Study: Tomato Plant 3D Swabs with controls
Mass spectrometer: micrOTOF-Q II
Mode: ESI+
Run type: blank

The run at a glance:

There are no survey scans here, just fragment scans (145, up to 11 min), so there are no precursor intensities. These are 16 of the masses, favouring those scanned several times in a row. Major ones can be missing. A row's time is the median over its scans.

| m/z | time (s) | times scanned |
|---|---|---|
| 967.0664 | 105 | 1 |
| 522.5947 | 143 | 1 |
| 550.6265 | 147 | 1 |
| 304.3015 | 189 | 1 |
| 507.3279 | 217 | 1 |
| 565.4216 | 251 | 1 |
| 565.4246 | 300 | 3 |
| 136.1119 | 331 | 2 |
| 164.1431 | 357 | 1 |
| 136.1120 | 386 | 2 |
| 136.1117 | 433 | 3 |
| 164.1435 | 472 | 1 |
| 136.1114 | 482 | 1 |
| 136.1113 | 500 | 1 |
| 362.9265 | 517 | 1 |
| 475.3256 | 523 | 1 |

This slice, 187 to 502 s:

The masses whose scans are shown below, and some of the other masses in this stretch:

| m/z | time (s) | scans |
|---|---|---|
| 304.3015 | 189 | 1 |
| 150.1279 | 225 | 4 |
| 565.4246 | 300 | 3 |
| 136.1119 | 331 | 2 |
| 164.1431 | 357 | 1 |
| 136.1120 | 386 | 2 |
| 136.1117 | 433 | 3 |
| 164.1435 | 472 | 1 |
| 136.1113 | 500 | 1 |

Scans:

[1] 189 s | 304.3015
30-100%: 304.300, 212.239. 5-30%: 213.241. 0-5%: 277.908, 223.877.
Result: Ion formula C21H38N+; adduct and structure open. Estimated probability 0.92. Class: Benzene and substituted derivatives.
Fragment ions: 212.239 C14H30N+ loss of C7H8; 304.300 C21H38N+ (precursor)

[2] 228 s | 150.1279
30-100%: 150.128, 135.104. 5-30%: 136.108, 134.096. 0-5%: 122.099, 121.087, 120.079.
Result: Ion formula C10H16N+; adduct and structure open. Estimated probability 1.00. Class: Pyridines and derivatives.
Fragment ions: 134.096 C9H12N+ loss of CH4; 150.128 C10H16N+ (precursor)

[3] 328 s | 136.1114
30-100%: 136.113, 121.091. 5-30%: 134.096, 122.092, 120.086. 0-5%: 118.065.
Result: Ion formula C9H14N+; adduct and structure open. Estimated probability 0.92.

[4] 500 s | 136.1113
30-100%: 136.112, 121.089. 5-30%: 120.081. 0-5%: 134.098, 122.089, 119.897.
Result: Ion formula C9H14N+; adduct and structure open. Estimated probability 0.92.
Fragment ions: 120.081 C8H10N+ loss of CH4; 136.112 C9H14N+ (precursor)

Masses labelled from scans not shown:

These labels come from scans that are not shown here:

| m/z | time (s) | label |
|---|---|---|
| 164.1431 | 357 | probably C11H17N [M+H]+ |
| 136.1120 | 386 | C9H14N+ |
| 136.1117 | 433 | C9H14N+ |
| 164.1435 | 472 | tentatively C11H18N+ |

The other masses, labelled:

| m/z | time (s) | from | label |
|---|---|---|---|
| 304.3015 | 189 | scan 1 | C21H38N+ |
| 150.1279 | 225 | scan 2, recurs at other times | C10H16N+ (perhaps background, or a peak's tail) |
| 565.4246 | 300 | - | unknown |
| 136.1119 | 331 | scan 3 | C9H14N+ |
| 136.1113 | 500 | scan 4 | C9H14N+ |